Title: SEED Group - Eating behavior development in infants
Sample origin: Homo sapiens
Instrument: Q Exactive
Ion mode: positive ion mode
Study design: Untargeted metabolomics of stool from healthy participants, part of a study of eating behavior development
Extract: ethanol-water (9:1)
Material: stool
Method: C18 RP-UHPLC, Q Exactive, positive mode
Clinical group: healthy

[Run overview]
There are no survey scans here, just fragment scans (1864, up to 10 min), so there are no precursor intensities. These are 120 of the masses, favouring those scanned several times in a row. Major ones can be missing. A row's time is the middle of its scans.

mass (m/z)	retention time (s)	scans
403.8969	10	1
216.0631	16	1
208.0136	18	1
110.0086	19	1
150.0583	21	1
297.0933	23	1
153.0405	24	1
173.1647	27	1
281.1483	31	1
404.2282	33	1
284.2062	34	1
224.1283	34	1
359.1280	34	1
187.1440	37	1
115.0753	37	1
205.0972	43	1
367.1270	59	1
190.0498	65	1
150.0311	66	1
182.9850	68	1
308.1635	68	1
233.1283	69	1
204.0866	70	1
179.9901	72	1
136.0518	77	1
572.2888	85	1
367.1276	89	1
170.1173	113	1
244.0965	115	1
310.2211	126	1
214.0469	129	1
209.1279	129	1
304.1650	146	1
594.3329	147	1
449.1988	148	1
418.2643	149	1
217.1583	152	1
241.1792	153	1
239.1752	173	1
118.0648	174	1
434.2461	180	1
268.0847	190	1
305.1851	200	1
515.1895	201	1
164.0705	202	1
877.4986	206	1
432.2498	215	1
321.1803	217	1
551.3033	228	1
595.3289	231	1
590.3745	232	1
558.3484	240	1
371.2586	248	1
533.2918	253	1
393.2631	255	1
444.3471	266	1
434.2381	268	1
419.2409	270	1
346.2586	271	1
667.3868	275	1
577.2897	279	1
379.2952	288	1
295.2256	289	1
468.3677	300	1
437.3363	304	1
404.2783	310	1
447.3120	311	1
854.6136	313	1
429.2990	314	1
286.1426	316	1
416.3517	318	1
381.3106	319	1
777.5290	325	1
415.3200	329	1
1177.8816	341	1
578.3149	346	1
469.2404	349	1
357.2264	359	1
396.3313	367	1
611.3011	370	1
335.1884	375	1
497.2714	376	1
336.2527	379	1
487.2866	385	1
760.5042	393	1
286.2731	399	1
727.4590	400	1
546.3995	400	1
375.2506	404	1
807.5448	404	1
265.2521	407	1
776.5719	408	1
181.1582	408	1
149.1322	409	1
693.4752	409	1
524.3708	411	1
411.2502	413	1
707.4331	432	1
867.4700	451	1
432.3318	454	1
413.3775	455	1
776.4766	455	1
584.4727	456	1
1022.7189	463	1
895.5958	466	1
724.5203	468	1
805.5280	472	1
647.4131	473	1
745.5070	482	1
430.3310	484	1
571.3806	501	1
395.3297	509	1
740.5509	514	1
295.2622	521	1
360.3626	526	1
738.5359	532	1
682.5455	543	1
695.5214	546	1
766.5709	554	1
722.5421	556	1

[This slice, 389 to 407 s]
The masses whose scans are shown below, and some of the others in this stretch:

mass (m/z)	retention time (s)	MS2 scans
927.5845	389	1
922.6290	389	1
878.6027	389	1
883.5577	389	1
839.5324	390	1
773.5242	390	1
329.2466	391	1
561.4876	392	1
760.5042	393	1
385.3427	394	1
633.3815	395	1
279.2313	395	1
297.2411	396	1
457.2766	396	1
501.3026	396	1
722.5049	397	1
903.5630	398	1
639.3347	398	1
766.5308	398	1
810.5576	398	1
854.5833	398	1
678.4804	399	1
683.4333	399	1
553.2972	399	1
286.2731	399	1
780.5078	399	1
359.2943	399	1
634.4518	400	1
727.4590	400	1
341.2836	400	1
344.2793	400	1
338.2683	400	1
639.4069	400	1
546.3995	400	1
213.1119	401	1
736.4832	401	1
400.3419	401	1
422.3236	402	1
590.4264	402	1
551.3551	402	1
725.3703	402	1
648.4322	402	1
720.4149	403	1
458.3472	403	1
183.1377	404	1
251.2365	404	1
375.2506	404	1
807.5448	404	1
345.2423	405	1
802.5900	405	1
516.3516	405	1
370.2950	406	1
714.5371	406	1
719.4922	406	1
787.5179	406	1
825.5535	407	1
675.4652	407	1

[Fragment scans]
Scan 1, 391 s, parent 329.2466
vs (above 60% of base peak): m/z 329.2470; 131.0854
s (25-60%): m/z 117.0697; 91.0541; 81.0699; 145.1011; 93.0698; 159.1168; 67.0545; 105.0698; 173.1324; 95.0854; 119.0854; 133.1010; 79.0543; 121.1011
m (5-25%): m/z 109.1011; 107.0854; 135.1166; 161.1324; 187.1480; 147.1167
Probably FA 22:5;O, C22H34O3, as [M+H-H2O]+. Confidence 0.84.
Fragment ions: 67.0545 = C5H7+ | 79.0543 = C6H7+ | 81.0699 = C6H9+ | 91.0541 = C7H7+ | 93.0698 = C7H9+ | 95.0854 = C7H11+ | 105.0698 = C8H9+ | 107.0854 = C8H11+ | 109.1011 = C8H13+ | 117.0697 = C9H9+ | 119.0854 = C9H11+ | 121.1011 = C9H13+ | 131.0854 = C10H11+ | 133.1010 = C10H13+ | 135.1166 = C10H15+ | 145.1011 = C11H13+ | 147.1167 = C11H15+ | 159.1168 = C12H15+ | 161.1324 = C12H17+ | 173.1324 = C13H17+ | 187.1480 = C14H19+ | 329.2470 = precursor

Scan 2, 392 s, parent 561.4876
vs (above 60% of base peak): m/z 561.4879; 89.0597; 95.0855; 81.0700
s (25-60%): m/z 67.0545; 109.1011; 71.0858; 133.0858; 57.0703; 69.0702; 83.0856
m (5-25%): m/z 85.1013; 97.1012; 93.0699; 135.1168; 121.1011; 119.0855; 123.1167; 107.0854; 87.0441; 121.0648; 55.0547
Best ion formula, uncertain: C36H65O4+. Confidence 0.56.
Fragment ions: 55.0547 = C4H7+ | 57.0703 = C4H9+ | 67.0545 = C5H7+ | 69.0702 = C5H9+ | 71.0858 = C5H11+ | 81.0700 = C6H9+ | 83.0856 = C6H11+ | 85.1013 = C6H13+ | 87.0441 = C4H7O2+ | 93.0699 = C7H9+ | 95.0855 = C7H11+ | 97.1012 = C7H13+ | 107.0854 = C8H11+ | 109.1011 = C8H13+ | 119.0855 = C9H11+ | 121.0648 = C8H9O+ | 121.1011 = C9H13+ | 123.1167 = C9H15+ | 135.1168 = C10H15+ | 561.4879 = precursor

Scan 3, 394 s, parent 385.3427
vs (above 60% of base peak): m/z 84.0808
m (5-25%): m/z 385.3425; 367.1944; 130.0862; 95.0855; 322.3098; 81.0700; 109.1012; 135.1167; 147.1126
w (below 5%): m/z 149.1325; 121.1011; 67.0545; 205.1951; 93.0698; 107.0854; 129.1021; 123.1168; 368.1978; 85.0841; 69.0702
C22H45N2O3+; most likely C22H44N2O3 as [M+H]+. No structure assigned. Confidence 0.94. Likely class: Carboxylic acids and derivatives.
Fragment ions: 67.0545 = C5H7+ | 81.0700 = C6H9+ | 84.0808 = C5H10N+ | 95.0855 = C7H11+ | 109.1012 = C8H13+ | 121.1011 = C9H13+ | 130.0862 = C6H12NO2+ | 135.1167 = C10H15+ | 147.1126 = C6H15N2O2+ | 149.1325 = C11H17+ | 322.3098 = C21H40NO+ | 385.3425 = precursor
Ranked candidates for C22H44N2O3 [M+H]+: 2-amino-6-(hexadecanoylamino)hexanoic acid, CCCCCCCCCCCCCCCC(=O)NCCCCC(N)C(=O)O, p=0.18 | Lys-C16:0, CCCCCCCCCCCCCCCC(=O)NC(CCCCN)C(=O)O, p=0.12 | none of these, p=0.70

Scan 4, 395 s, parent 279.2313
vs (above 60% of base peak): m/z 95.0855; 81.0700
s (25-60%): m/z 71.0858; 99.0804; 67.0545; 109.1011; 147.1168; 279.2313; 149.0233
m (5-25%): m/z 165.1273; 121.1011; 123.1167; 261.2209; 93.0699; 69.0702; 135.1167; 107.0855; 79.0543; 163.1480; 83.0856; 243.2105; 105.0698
The ion is C18H31O2+. Confidence 1.00. Likely class: Fatty Acyls.
Fragment ions: 67.0545 = C5H7+ | 69.0702 = C5H9+ | 71.0858 = C5H11+ | 79.0543 = C6H7+ | 81.0700 = C6H9+ | 83.0856 = C6H11+ | 93.0699 = C7H9+ | 95.0855 = C7H11+ | 99.0804 = C6H11O+ | 105.0698 = C8H9+ | 107.0855 = C8H11+ | 109.1011 = C8H13+ | 121.1011 = C9H13+ | 123.1167 = C9H15+ | 135.1167 = C10H15+ | 147.1168 = C11H15+ | 163.1480 = C12H19+ | 165.1273 = C11H17O+ | 243.2105 = C18H27+ | 261.2209 = C18H29O+ | 279.2313 = precursor

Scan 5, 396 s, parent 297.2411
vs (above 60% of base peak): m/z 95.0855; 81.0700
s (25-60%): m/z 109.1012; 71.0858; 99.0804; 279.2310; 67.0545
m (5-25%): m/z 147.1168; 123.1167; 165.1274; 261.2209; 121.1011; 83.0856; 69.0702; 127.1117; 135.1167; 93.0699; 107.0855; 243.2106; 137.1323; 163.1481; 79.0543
The ion is C18H33O3+. Confidence 1.00.
Fragment ions: 67.0545 = C5H7+ | 69.0702 = C5H9+ | 71.0858 = C5H11+ | 79.0543 = C6H7+ | 81.0700 = C6H9+ | 83.0856 = C6H11+ | 93.0699 = C7H9+ | 95.0855 = C7H11+ | 99.0804 = C6H11O+ | 107.0855 = C8H11+ | 109.1012 = C8H13+ | 121.1011 = C9H13+ | 123.1167 = C9H15+ | 127.1117 = C8H15O+ | 135.1167 = C10H15+ | 137.1323 = C10H17+ | 147.1168 = C11H15+ | 163.1481 = C12H19+ | 165.1274 = C11H17O+ | 243.2106 = C18H27+ | 261.2209 = C18H29O+ | 279.2310 = C18H31O2+

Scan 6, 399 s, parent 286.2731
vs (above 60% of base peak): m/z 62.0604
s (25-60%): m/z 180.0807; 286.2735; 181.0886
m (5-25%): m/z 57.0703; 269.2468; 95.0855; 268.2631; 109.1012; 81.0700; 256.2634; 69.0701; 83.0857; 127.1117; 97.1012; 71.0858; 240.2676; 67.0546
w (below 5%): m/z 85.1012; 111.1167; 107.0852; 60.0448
[M+H]+ of NAE 15:0, C17H35NO2 (rule-based lipid annotation). The spectrum gives chain length, not branching or attachment site.
Fragment ions: 57.0703 = C4H9+ | 62.0604 = C2H8NO+ | 67.0546 = C5H7+ | 69.0701 = C5H9+ | 71.0858 = C5H11+ | 81.0700 = C6H9+ | 83.0857 = C6H11+ | 85.1012 = C6H13+ | 95.0855 = C7H11+ | 97.1012 = C7H13+ | 109.1012 = C8H13+ | 111.1167 = C8H15+ | 127.1117 = C8H15O+ | 240.2676 = C16H34N+ | 256.2634 = C16H34NO+ | 268.2631 = C17H34NO+ | 269.2468 = C17H33O2+ | 286.2735 = precursor

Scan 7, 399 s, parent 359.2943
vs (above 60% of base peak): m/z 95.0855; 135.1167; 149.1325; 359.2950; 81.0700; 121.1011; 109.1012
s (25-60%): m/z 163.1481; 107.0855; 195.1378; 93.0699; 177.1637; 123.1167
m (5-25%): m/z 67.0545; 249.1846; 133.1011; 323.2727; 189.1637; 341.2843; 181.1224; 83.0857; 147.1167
Neutral formula C24H40O3 ([M+H-H2O]+); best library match Lithocholic acid, SMILES C1CC(C(C)CCC(=O)O)C2(C)CCC3C(CCC4CC(O)CCC43C)C12.
Fragment ions: 67.0545 = C5H7+ | 81.0700 = C6H9+ | 83.0857 = C6H11+ | 93.0699 = C7H9+ | 95.0855 = C7H11+ | 107.0855 = C8H11+ | 109.1012 = C8H13+ | 121.1011 = C9H13+ | 123.1167 = C9H15+ | 133.1011 = C10H13+ | 135.1167 = C10H15+ | 147.1167 = C11H15+ | 149.1325 = C11H17+ | 163.1481 = C12H19+ | 177.1637 = C13H21+ | 181.1224 = C11H17O2+ | 189.1637 = C14H21+ | 195.1378 = C12H19O2+ | 249.1846 = C16H25O2+ | 323.2727 = C24H35+ | 341.2843 = C24H37O+ | 359.2950 = precursor

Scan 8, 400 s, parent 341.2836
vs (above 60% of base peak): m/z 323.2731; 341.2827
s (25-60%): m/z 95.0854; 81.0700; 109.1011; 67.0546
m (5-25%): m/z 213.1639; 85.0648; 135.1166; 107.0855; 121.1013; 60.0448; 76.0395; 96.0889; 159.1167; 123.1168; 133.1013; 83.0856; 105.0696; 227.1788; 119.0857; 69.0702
Appears at about the same time as scan 7, and the two masses fit one molecule, C24H40O3, as [M+H-H2O]+ there and [M+H-2H2O]+ here. That would make the ion C24H37O+.
Fragment ions: 67.0546 = C5H7+ | 69.0702 = C5H9+ | 81.0700 = C6H9+ | 83.0856 = C6H11+ | 85.0648 = C5H9O+ | 95.0854 = C7H11+ | 105.0696 = C8H9+ | 107.0855 = C8H11+ | 109.1011 = C8H13+ | 119.0857 = C9H11+ | 121.1013 = C9H13+ | 123.1168 = C9H15+ | 133.1013 = C10H13+ | 135.1166 = C10H15+ | 159.1167 = C12H15+ | 213.1639 = C16H21+ | 227.1788 = C17H23+ | 323.2731 = C24H35+ | 341.2827 = precursor

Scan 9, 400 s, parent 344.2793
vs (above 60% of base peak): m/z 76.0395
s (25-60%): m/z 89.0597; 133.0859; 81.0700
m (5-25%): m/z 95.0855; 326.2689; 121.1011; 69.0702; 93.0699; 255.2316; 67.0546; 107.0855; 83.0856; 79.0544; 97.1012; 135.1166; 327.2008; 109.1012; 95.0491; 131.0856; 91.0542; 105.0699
The ion is C19H38NO4+. Confidence 1.00. Likely class: Carboxylic acids and derivatives.
Fragment ions: 67.0546 = C5H7+ | 69.0702 = C5H9+ | 76.0395 = C2H6NO2+ | 79.0544 = C6H7+ | 81.0700 = C6H9+ | 83.0856 = C6H11+ | 91.0542 = C7H7+ | 93.0699 = C7H9+ | 95.0491 = C6H7O+ | 95.0855 = C7H11+ | 97.1012 = C7H13+ | 105.0699 = C8H9+ | 107.0855 = C8H11+ | 109.1012 = C8H13+ | 121.1011 = C9H13+ | 131.0856 = C10H11+ | 135.1166 = C10H15+ | 255.2316 = C16H31O2+ | 326.2689 = C19H36NO3+

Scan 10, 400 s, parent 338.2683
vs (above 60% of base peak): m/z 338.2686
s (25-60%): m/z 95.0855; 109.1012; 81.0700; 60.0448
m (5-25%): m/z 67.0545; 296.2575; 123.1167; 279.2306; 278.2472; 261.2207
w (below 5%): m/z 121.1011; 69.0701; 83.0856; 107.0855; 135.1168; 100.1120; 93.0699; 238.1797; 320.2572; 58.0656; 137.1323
The ion is C20H36NO3+. Confidence 1.00.
Fragment ions: 58.0656 = C3H8N+ | 60.0448 = C2H6NO+ | 67.0545 = C5H7+ | 69.0701 = C5H9+ | 81.0700 = C6H9+ | 83.0856 = C6H11+ | 93.0699 = C7H9+ | 95.0855 = C7H11+ | 100.1120 = C6H14N+ | 107.0855 = C8H11+ | 109.1012 = C8H13+ | 121.1011 = C9H13+ | 123.1167 = C9H15+ | 135.1168 = C10H15+ | 137.1323 = C10H17+ | 238.1797 = C14H24NO2+ | 261.2207 = C18H29O+ | 278.2472 = C18H32NO+ | 279.2306 = C18H31O2+ | 296.2575 = C18H34NO2+ | 320.2572 = C20H34NO2+ | 338.2686 = precursor

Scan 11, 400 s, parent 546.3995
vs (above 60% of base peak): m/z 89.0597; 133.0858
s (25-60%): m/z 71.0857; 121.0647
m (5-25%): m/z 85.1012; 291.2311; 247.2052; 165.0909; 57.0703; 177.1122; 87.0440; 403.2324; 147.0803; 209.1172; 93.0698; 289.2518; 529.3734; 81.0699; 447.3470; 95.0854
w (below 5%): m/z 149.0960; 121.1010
[M+NH4]+ of C29H52O8; best candidate, uncertain: CCCCCCCCCc1ccc(OCCOCCOCCOCCOCCOCCOCCO)cc1. Confidence 0.54. Likely class: Phenol ethers.
Fragment ions: 57.0703 = C4H9+ | 71.0857 = C5H11+ | 81.0699 = C6H9+ | 85.1012 = C6H13+ | 87.0440 = C4H7O2+ | 93.0698 = C7H9+ | 95.0854 = C7H11+ | 121.0647 = C8H9O+ | 121.1010 = C9H13+ | 147.0803 = C10H11O+ | 149.0960 = C10H13O+ | 165.0909 = C10H13O2+ | 209.1172 = C12H17O3+ | 247.2052 = C17H27O+ | 289.2518 = C20H33O+ | 291.2311 = C19H31O2+ | 403.2324 = C20H35O8+ | 447.3470 = C28H47O4+ | 529.3734 = C29H53O8+
Ranked candidates for C29H52O8 [M+NH4]+: CCCCCCCCCc1ccc(OCCOCCOCCOCCOCCOCCOCCO)cc1, p=0.54 | CCCCCCC(C)(C)c1ccc(OCCOCCOCCOCCOCCOCCOCCO)cc1, p=0.09 | CCC(C)CCC(CC)c1ccc(OCCOCCOCCOCCOCCOCCOCCO)cc1, p=0.04 | none of these, p=0.33

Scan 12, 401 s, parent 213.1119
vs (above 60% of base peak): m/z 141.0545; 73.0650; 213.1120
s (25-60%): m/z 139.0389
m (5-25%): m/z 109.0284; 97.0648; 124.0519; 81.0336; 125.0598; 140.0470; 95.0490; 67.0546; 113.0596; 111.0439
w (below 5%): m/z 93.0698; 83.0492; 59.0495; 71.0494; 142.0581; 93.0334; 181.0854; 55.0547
C11H17O4+; most likely C11H16O4 as [M+H]+. No structure assigned. Confidence 0.84.
Fragment ions: 59.0495 = C3H7O+ | 67.0546 = C5H7+ | 73.0650 = C4H9O+ | 81.0336 = C5H5O+ | 83.0492 = C5H7O+ | 93.0698 = C7H9+ | 95.0490 = C6H7O+ | 97.0648 = C6H9O+ | 109.0284 = C6H5O2+ | 111.0439 = C6H7O2+ | 113.0596 = C6H9O2+ | 124.0519 = C7H8O2+• | 125.0598 = C7H9O2+ | 139.0389 = C7H7O3+ | 141.0545 = C7H9O3+ | 213.1120 = precursor

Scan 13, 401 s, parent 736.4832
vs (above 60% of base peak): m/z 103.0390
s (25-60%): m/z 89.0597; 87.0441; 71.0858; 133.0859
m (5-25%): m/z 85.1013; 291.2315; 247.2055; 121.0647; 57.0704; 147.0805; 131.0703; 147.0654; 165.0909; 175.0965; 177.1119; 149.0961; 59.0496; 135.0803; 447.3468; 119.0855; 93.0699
C37H70NO13+; most likely C37H66O13 as [M+NH4]+. No structure assigned. Confidence 0.98.
Fragment ions: 57.0704 = C4H9+ | 59.0496 = C3H7O+ | 71.0858 = C5H11+ | 85.1013 = C6H13+ | 87.0441 = C4H7O2+ | 89.0597 = C4H9O2+ | 93.0699 = C7H9+ | 103.0390 = C4H7O3+ | 119.0855 = C9H11+ | 121.0647 = C8H9O+ | 131.0703 = C6H11O3+ | 133.0859 = C6H13O3+ | 135.0803 = C9H11O+ | 147.0654 = C6H11O4+ | 147.0805 = C10H11O+ | 149.0961 = C10H13O+ | 165.0909 = C10H13O2+ | 175.0965 = C8H15O4+ | 177.1119 = C8H17O4+ | 247.2055 = C17H27O+ | 291.2315 = C19H31O2+
Ranked candidates for C37H66O13 [M+NH4]+: CCCCCCCCCc1ccc(OCCOCCOCCOCCOCCOCCOCCOCCOCCOCCOCC(=O)O)cc1, p=0.45 | CCC(C)CCC(CC)c1ccc(OCCOCCOCCOCCOCCOCCOCCOCCOCCOCCOCC(=O)O)cc1, p=0.07 | none of these, p=0.48

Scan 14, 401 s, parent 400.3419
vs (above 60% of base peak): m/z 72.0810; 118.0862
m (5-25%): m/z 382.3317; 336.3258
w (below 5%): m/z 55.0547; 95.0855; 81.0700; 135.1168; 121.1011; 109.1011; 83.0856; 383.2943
The ion is C23H46NO4+. Confidence 1.00. Likely class: Carboxylic acids and derivatives.
Fragment ions: 55.0547 = C4H7+ | 72.0810 = C4H10N+ | 95.0855 = C7H11+ | 118.0862 = C5H12NO2+ | 336.3258 = C22H42NO+ | 382.3317 = C23H44NO3+

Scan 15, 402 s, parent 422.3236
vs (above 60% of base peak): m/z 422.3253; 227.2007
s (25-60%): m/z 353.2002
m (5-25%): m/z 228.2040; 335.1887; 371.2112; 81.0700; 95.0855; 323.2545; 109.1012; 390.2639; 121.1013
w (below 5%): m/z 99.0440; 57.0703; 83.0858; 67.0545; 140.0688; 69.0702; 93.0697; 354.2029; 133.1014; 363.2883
Fragments with one fitting formula: 121.1013 C9H13+, 109.1012 C8H13+, 99.0440 C5H7O2+, 95.0855 C7H11+, 81.0700 C6H9+, 57.0703 C4H9+. No confident formula. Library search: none.

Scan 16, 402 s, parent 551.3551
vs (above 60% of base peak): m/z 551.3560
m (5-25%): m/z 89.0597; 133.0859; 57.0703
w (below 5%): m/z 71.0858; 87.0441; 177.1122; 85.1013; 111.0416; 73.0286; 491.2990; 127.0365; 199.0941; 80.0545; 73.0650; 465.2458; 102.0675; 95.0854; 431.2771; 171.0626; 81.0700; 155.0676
Appears at about the same time as scan 11, and the two masses fit one molecule, C29H52O8, as [M+NH4]+ there and [M+Na]+ here. That would make the ion C29H52NaO8+.
Fragment ions: 57.0703 = C4H9+ | 71.0858 = C5H11+ | 73.0286 = C3H5O2+ | 73.0650 = C4H9O+ | 81.0700 = C6H9+ | 85.1013 = C6H13+ | 87.0441 = C4H7O2+ | 95.0854 = C7H11+ | 111.0416 = C4H8NaO2+ | 127.0365 = C4H8NaO3+ | 155.0676 = C6H12NaO3+ | 171.0626 = C6H12NaO4+ | 199.0941 = C8H16NaO4+ | 465.2458 = C23H38NaO8+ | 491.2990 = C26H44NaO7+ | 551.3560 = precursor
Ranked candidates for C29H52O8 [M+Na]+: CCCCCCCCCc1ccc(OCCOCCOCCOCCOCCOCCOCCO)cc1, p=0.06 | CCCCCCC(C)(C)c1ccc(OCCOCCOCCOCCOCCOCCOCCO)cc1, p=0.05 | none of these, p=0.89

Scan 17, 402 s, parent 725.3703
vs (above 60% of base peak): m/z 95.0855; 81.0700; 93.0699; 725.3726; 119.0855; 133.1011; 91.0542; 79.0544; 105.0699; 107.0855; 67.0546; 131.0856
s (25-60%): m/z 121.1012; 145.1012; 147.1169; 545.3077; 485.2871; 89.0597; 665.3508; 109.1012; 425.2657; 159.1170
Ion C37H57O14+; neutral C37H56O14, RDBE 10; structure open.
Fragment ions: 67.0546 = C5H7+ | 79.0544 = C6H7+ | 81.0700 = C6H9+ | 89.0597 = C4H9O2+ | 91.0542 = C7H7+ | 93.0699 = C7H9+ | 95.0855 = C7H11+ | 105.0699 = C8H9+ | 107.0855 = C8H11+ | 109.1012 = C8H13+ | 119.0855 = C9H11+ | 121.1012 = C9H13+ | 131.0856 = C10H11+ | 133.1011 = C10H13+ | 145.1012 = C11H13+ | 147.1169 = C11H15+ | 159.1170 = C12H15+ | 485.2871 = C29H41O6+ | 665.3508 = C35H53O12+ | 725.3726 = precursor

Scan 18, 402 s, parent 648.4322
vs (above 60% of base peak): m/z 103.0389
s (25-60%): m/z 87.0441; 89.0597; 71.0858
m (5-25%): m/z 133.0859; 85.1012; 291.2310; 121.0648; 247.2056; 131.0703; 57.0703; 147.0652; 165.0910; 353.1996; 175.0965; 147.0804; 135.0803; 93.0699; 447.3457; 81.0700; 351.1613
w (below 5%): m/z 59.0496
Level 3: related to the [M+NH4]+ ion of Nonoxynol-9, CCCCCCCCCc1ccc(OCCOCCOCCOCCOCCOCCOCCOCCOCCO)cc1, with +O -H2 (+13.9793 Da). That gives C33H58O11 ([M+NH4]+). The scaffold is a hypothesis.
Fragment ions: 57.0703 = C4H9+ | 71.0858 = C5H11+ | 85.1012 = C6H13+ | 87.0441 = C4H7O2+ | 89.0597 = C4H9O2+ | 93.0699 = C7H9+ | 103.0389 = C4H7O3+ | 121.0648 = C8H9O+ | 131.0703 = C6H11O3+ | 133.0859 = C6H13O3+ | 135.0803 = C9H11O+ | 147.0652 = C6H11O4+ | 147.0804 = C10H11O+ | 165.0910 = C10H13O2+ | 175.0965 = C8H15O4+ | 247.2056 = C17H27O+ | 291.2310 = C19H31O2+

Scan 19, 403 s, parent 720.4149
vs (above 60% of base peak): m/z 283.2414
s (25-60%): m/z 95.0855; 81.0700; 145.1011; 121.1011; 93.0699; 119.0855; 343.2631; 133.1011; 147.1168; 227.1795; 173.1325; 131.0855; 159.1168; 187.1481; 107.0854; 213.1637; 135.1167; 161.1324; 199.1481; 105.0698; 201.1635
Tentative formulas, best first: C35H62NO14+, score 0.54. The first would be C35H58O14 as [M+NH4]+. Under C35H62NO14+: assigned product ions: 343.2631 C23H35O2+, 283.2414 C21H31+, 227.1795 C17H23+, 213.1637 C16H21+, 201.1635 C15H21+, 199.1481 C15H19+, 187.1481 C14H19+, 173.1325 C13H17+, 161.1324 C12H17+, 159.1168 C12H15+, 147.1168 C11H15+, 145.1011 C11H13+, 135.1167 C10H15+, 133.1011 C10H13+, 131.0855 C10H11+, 121.1011 C9H13+, 119.0855 C9H11+, 107.0854 C8H11+, 105.0698 C8H9+, 95.0855 C7H11+, 93.0699 C7H9+, 81.0700 C6H9+. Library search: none.

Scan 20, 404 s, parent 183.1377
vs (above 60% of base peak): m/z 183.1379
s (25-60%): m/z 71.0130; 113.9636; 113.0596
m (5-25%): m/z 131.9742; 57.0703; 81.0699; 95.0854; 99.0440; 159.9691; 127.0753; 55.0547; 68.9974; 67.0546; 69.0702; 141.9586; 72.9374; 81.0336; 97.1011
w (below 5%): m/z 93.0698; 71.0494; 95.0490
C11H19O2+; most likely C11H18O2 as [M+H]+. No structure assigned. Confidence 0.94.
Fragment ions: 55.0547 = C4H7+ | 57.0703 = C4H9+ | 67.0546 = C5H7+ | 68.9974 = C3HO2+ | 69.0702 = C5H9+ | 71.0130 = C3H3O2+ | 71.0494 = C4H7O+ | 81.0336 = C5H5O+ | 81.0699 = C6H9+ | 93.0698 = C7H9+ | 95.0490 = C6H7O+ | 95.0854 = C7H11+ | 97.1011 = C7H13+ | 99.0440 = C5H7O2+ | 113.0596 = C6H9O2+ | 127.0753 = C7H11O2+ | 183.1379 = precursor

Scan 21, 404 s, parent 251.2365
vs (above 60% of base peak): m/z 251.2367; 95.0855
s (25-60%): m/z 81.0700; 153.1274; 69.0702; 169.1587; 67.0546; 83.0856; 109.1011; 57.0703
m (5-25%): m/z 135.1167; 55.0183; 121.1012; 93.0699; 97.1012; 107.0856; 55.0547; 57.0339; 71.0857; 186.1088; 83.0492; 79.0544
C17H31O+; most likely C17H30O as [M+H]+. No structure assigned. Confidence 0.83.
Fragment ions: 55.0183 = C3H3O+ | 55.0547 = C4H7+ | 57.0339 = C3H5O+ | 57.0703 = C4H9+ | 67.0546 = C5H7+ | 69.0702 = C5H9+ | 71.0857 = C5H11+ | 79.0544 = C6H7+ | 81.0700 = C6H9+ | 83.0492 = C5H7O+ | 83.0856 = C6H11+ | 93.0699 = C7H9+ | 95.0855 = C7H11+ | 97.1012 = C7H13+ | 107.0856 = C8H11+ | 109.1011 = C8H13+ | 121.1012 = C9H13+ | 135.1167 = C10H15+ | 153.1274 = C10H17O+ | 169.1587 = C11H21O+ | 251.2367 = precursor
Ranked candidates for C17H30O [M+H]+: CCCCCCCCC(=O)C=CC1CCCCC1 (in silico), p=0.11 | none of these, p=0.89

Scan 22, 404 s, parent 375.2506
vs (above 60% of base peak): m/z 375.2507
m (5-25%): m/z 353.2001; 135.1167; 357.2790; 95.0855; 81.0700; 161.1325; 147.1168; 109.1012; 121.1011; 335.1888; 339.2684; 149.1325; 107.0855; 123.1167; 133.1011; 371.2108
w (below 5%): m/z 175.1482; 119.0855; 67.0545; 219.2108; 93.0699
Best ion formula, uncertain: C23H35O4+. This scan alone may not settle the call. Confidence 0.73.
Fragment ions: 67.0545 = C5H7+ | 81.0700 = C6H9+ | 93.0699 = C7H9+ | 95.0855 = C7H11+ | 107.0855 = C8H11+ | 109.1012 = C8H13+ | 119.0855 = C9H11+ | 121.1011 = C9H13+ | 123.1167 = C9H15+ | 133.1011 = C10H13+ | 135.1167 = C10H15+ | 147.1168 = C11H15+ | 149.1325 = C11H17+ | 161.1325 = C12H17+ | 175.1482 = C13H19+ | 219.2108 = C16H27+ | 375.2507 = precursor

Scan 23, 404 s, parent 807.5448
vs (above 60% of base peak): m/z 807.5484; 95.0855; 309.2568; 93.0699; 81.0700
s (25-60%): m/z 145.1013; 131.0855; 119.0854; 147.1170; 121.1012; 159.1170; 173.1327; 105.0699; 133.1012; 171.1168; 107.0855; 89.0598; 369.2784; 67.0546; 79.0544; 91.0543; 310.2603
Best ion formula, uncertain: C42H79O14+. This ion alone may not settle the call. Confidence 0.73.
Fragment ions: 67.0546 = C5H7+ | 79.0544 = C6H7+ | 81.0700 = C6H9+ | 89.0598 = C4H9O2+ | 91.0543 = C7H7+ | 93.0699 = C7H9+ | 95.0855 = C7H11+ | 105.0699 = C8H9+ | 107.0855 = C8H11+ | 119.0854 = C9H11+ | 121.1012 = C9H13+ | 131.0855 = C10H11+ | 133.1012 = C10H13+ | 145.1013 = C11H13+ | 147.1170 = C11H15+ | 159.1170 = C12H15+ | 171.1168 = C13H15+ | 173.1327 = C13H17+ | 309.2568 = C23H33+ | 369.2784 = C25H37O2+ | 807.5484 = precursor

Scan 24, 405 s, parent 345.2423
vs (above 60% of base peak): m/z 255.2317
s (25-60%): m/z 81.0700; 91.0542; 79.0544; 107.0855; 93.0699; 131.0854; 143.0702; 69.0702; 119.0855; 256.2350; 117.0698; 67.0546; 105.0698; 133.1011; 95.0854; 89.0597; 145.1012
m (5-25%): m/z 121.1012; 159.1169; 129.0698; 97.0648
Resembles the [M+H-H2O]+ spectrum of FA 20:4;O (m/z 303.2319); the precursor differs by +C2H2O. That gives C22H33O3+. The scaffold is a hypothesis.
Fragment ions: 67.0546 = C5H7+ | 69.0702 = C5H9+ | 79.0544 = C6H7+ | 81.0700 = C6H9+ | 91.0542 = C7H7+ | 93.0699 = C7H9+ | 95.0854 = C7H11+ | 97.0648 = C6H9O+ | 105.0698 = C8H9+ | 107.0855 = C8H11+ | 117.0698 = C9H9+ | 119.0855 = C9H11+ | 121.1012 = C9H13+ | 129.0698 = C10H9+ | 131.0854 = C10H11+ | 133.1011 = C10H13+ | 145.1012 = C11H13+ | 159.1169 = C12H15+

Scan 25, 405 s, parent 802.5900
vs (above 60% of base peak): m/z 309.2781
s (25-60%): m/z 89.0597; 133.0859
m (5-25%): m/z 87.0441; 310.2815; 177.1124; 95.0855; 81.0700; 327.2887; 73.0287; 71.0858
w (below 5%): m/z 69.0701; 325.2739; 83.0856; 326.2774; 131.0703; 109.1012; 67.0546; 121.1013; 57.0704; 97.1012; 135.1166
Fragments with one fitting formula: 133.0859 C6H13O3+, 95.0855 C7H11+, 89.0597 C4H9O2+, 87.0441 C4H7O2+, 81.0700 C6H9+, 73.0287 C3H5O2+, 71.0858 C5H11+. Commonly read as 133.0859 (polyethylene glycol unit), 89.0597 (polyethylene glycol unit), though other structures fit. No confident formula. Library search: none.

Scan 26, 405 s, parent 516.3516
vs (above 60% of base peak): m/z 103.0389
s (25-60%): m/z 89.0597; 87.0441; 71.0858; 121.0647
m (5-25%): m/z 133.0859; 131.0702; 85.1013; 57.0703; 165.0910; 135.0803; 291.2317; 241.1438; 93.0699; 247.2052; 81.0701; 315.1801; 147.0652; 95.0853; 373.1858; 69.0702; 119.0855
Tentatively CCCCCCCCCc1ccc(OCCOCCOCCOCCOCCOCC(=O)O)cc1 or a related isomer (C27H46O8, [M+NH4]+). Confidence 0.51.
Fragment ions: 57.0703 = C4H9+ | 69.0702 = C5H9+ | 71.0858 = C5H11+ | 81.0701 = C6H9+ | 85.1013 = C6H13+ | 87.0441 = C4H7O2+ | 93.0699 = C7H9+ | 95.0853 = C7H11+ | 103.0389 = C4H7O3+ | 119.0855 = C9H11+ | 121.0647 = C8H9O+ | 131.0702 = C6H11O3+ | 135.0803 = C9H11O+ | 147.0652 = C6H11O4+ | 165.0910 = C10H13O2+ | 241.1438 = C13H21O4+ | 247.2052 = C17H27O+ | 291.2317 = C19H31O2+ | 315.1801 = C16H27O6+ | 373.1858 = C18H29O8+
Ranked candidates for C27H46O8 [M+NH4]+: CCCCCCCCCc1ccc(OCCOCCOCCOCCOCCOCC(=O)O)cc1, p=0.34 | CCCCCCC(C)(C)c1ccc(OCCOCCOCCOCCOCCOCC(=O)O)cc1 (in silico), p=0.03 | none of these, p=0.63

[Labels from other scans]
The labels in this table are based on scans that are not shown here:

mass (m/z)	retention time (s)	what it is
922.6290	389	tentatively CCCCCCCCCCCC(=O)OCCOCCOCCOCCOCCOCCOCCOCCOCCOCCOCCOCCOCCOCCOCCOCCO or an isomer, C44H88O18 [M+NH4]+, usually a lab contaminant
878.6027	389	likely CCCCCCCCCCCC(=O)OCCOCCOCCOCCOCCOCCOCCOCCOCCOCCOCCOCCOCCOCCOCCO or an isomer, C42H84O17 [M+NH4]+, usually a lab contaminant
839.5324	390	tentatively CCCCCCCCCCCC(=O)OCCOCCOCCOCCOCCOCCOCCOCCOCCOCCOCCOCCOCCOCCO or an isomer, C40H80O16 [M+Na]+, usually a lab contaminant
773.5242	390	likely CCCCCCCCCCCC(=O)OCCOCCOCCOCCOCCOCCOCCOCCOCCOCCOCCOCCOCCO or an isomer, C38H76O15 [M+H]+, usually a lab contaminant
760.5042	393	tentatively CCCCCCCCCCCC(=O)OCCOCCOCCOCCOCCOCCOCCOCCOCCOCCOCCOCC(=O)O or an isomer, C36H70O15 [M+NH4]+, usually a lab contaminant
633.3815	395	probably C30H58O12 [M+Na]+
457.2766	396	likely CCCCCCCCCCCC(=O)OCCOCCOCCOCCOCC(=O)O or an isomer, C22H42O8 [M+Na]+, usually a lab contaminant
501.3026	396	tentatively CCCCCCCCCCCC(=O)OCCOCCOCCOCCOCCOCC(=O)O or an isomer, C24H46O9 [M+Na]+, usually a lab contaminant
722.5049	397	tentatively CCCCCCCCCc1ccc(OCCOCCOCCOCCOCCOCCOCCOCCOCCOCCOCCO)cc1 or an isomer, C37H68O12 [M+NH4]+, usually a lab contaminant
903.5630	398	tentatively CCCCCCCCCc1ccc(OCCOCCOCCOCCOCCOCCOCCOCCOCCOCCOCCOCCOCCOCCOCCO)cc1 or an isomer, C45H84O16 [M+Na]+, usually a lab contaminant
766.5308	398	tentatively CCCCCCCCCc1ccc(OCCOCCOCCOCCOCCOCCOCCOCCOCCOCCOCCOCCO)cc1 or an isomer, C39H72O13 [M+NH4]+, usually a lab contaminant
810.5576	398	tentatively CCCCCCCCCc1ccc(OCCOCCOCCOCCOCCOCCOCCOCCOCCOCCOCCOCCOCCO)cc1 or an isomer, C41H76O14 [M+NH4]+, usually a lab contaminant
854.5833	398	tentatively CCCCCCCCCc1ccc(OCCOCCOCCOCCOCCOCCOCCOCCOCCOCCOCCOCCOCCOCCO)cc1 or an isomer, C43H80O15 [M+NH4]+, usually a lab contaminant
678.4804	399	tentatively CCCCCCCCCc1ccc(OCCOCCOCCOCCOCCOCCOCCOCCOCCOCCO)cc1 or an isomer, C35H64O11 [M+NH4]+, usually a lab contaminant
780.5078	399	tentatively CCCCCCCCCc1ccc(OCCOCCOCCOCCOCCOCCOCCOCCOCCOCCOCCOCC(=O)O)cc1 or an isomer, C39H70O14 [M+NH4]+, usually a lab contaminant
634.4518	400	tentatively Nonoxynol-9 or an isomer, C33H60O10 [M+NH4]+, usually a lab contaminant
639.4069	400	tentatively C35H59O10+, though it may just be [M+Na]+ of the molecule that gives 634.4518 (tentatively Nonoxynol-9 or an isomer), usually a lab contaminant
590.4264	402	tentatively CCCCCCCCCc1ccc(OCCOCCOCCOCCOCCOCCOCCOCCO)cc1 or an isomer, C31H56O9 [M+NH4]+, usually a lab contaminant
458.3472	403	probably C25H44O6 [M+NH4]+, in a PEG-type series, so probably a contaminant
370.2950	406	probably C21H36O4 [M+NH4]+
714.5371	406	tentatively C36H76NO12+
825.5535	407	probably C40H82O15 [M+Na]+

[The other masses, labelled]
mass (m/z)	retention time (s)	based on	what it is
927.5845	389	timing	probably [M+Na]+ of the molecule that gives 922.6290 (C44H88O18), usually a lab contaminant
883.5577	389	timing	probably [M+Na]+ of the molecule that gives 878.6027 (C42H84O17), usually a lab contaminant
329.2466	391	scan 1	likely FA 22:5;O, C22H34O3 [M+H-H2O]+
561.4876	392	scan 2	tentatively C36H65O4+
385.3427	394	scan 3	probably C22H44N2O3 [M+H]+
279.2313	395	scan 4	C18H31O2+
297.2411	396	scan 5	C18H33O3+
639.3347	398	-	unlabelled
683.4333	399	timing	probably [M+Na]+ of the molecule that gives 678.4804 (C35H64O11), usually a lab contaminant
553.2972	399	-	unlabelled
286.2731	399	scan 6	NAE 15:0, C17H35NO2 [M+H]+
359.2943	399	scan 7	putatively Lithocholic acid, C24H40O3 [M+H-H2O]+
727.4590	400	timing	probably [M+Na]+ of the molecule that gives 722.5049 (C37H68O12), usually a lab contaminant
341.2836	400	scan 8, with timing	probably [M+H-2H2O]+ of the molecule that gives 359.2943 (putatively Lithocholic acid)
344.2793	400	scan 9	C19H38NO4+
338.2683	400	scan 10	C20H36NO3+
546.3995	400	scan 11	tentatively CCCCCCCCCc1ccc(OCCOCCOCCOCCOCCOCCOCCO)cc1, C29H52O8 [M+NH4]+, usually a lab contaminant
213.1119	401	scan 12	probably C11H16O4 [M+H]+
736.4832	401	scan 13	probably C37H66O13 [M+NH4]+
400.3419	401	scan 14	C23H46NO4+
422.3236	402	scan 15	unlabelled
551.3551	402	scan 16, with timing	probably [M+Na]+ of the molecule that gives 546.3995 (tentatively CCCCCCCCCc1ccc(OCCOCCOCCOCCOCCOCCOCCO)cc1), usually a lab contaminant
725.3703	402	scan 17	C37H57O14+
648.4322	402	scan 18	probably C33H58O11 [M+NH4]+
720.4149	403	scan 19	unlabelled
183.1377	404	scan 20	probably C11H18O2 [M+H]+
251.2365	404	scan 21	probably C17H30O [M+H]+
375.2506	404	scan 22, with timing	tentatively C23H35O4+, though it may just be [M+Na]+ of the molecule that gives 370.2950 (C21H36O4)
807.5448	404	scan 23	tentatively C42H79O14+
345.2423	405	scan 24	C22H33O3+
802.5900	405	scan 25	unlabelled
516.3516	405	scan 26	tentatively CCCCCCCCCc1ccc(OCCOCCOCCOCCOCCOCC(=O)O)cc1 or an isomer, C27H46O8 [M+NH4]+, usually a lab contaminant
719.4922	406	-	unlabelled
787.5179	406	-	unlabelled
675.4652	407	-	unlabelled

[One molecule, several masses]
- At 389 s, 2 masses probably come from one molecule, tentatively CCCCCCCCCCCC(=O)OCCOCCOCCOCCOCCOCCOCCOCCOCCOCCOCCOCCOCCOCCOCCOCCO or an isomer (C44H88O18), usually a lab contaminant: 922.6290 [M+NH4]+ and 927.5845 [M+Na]+.
- At 389 s, 2 masses probably come from one molecule, likely CCCCCCCCCCCC(=O)OCCOCCOCCOCCOCCOCCOCCOCCOCCOCCOCCOCCOCCOCCOCCO or an isomer (C42H84O17), usually a lab contaminant: 878.6027 [M+NH4]+ and 883.5577 [M+Na]+.
- At 397 s, 2 masses probably come from one molecule, tentatively CCCCCCCCCc1ccc(OCCOCCOCCOCCOCCOCCOCCOCCOCCOCCOCCO)cc1 or an isomer (C37H68O12), usually a lab contaminant: 722.5049 [M+NH4]+ and 727.4590 [M+Na]+.
- At 399 s, 2 masses probably come from one molecule, tentatively CCCCCCCCCc1ccc(OCCOCCOCCOCCOCCOCCOCCOCCOCCOCCO)cc1 or an isomer (C35H64O11), usually a lab contaminant: 678.4804 [M+NH4]+ and 683.4333 [M+Na]+.
- At 399 s, 2 masses probably come from one molecule, putatively Lithocholic acid (C24H40O3): 359.2943 [M+H-H2O]+ and 341.2836 [M+H-2H2O]+.
- At 400 s, 2 masses probably come from one molecule, tentatively CCCCCCCCCc1ccc(OCCOCCOCCOCCOCCOCCOCCO)cc1 (C29H52O8), usually a lab contaminant: 546.3995 [M+NH4]+ and 551.3551 [M+Na]+.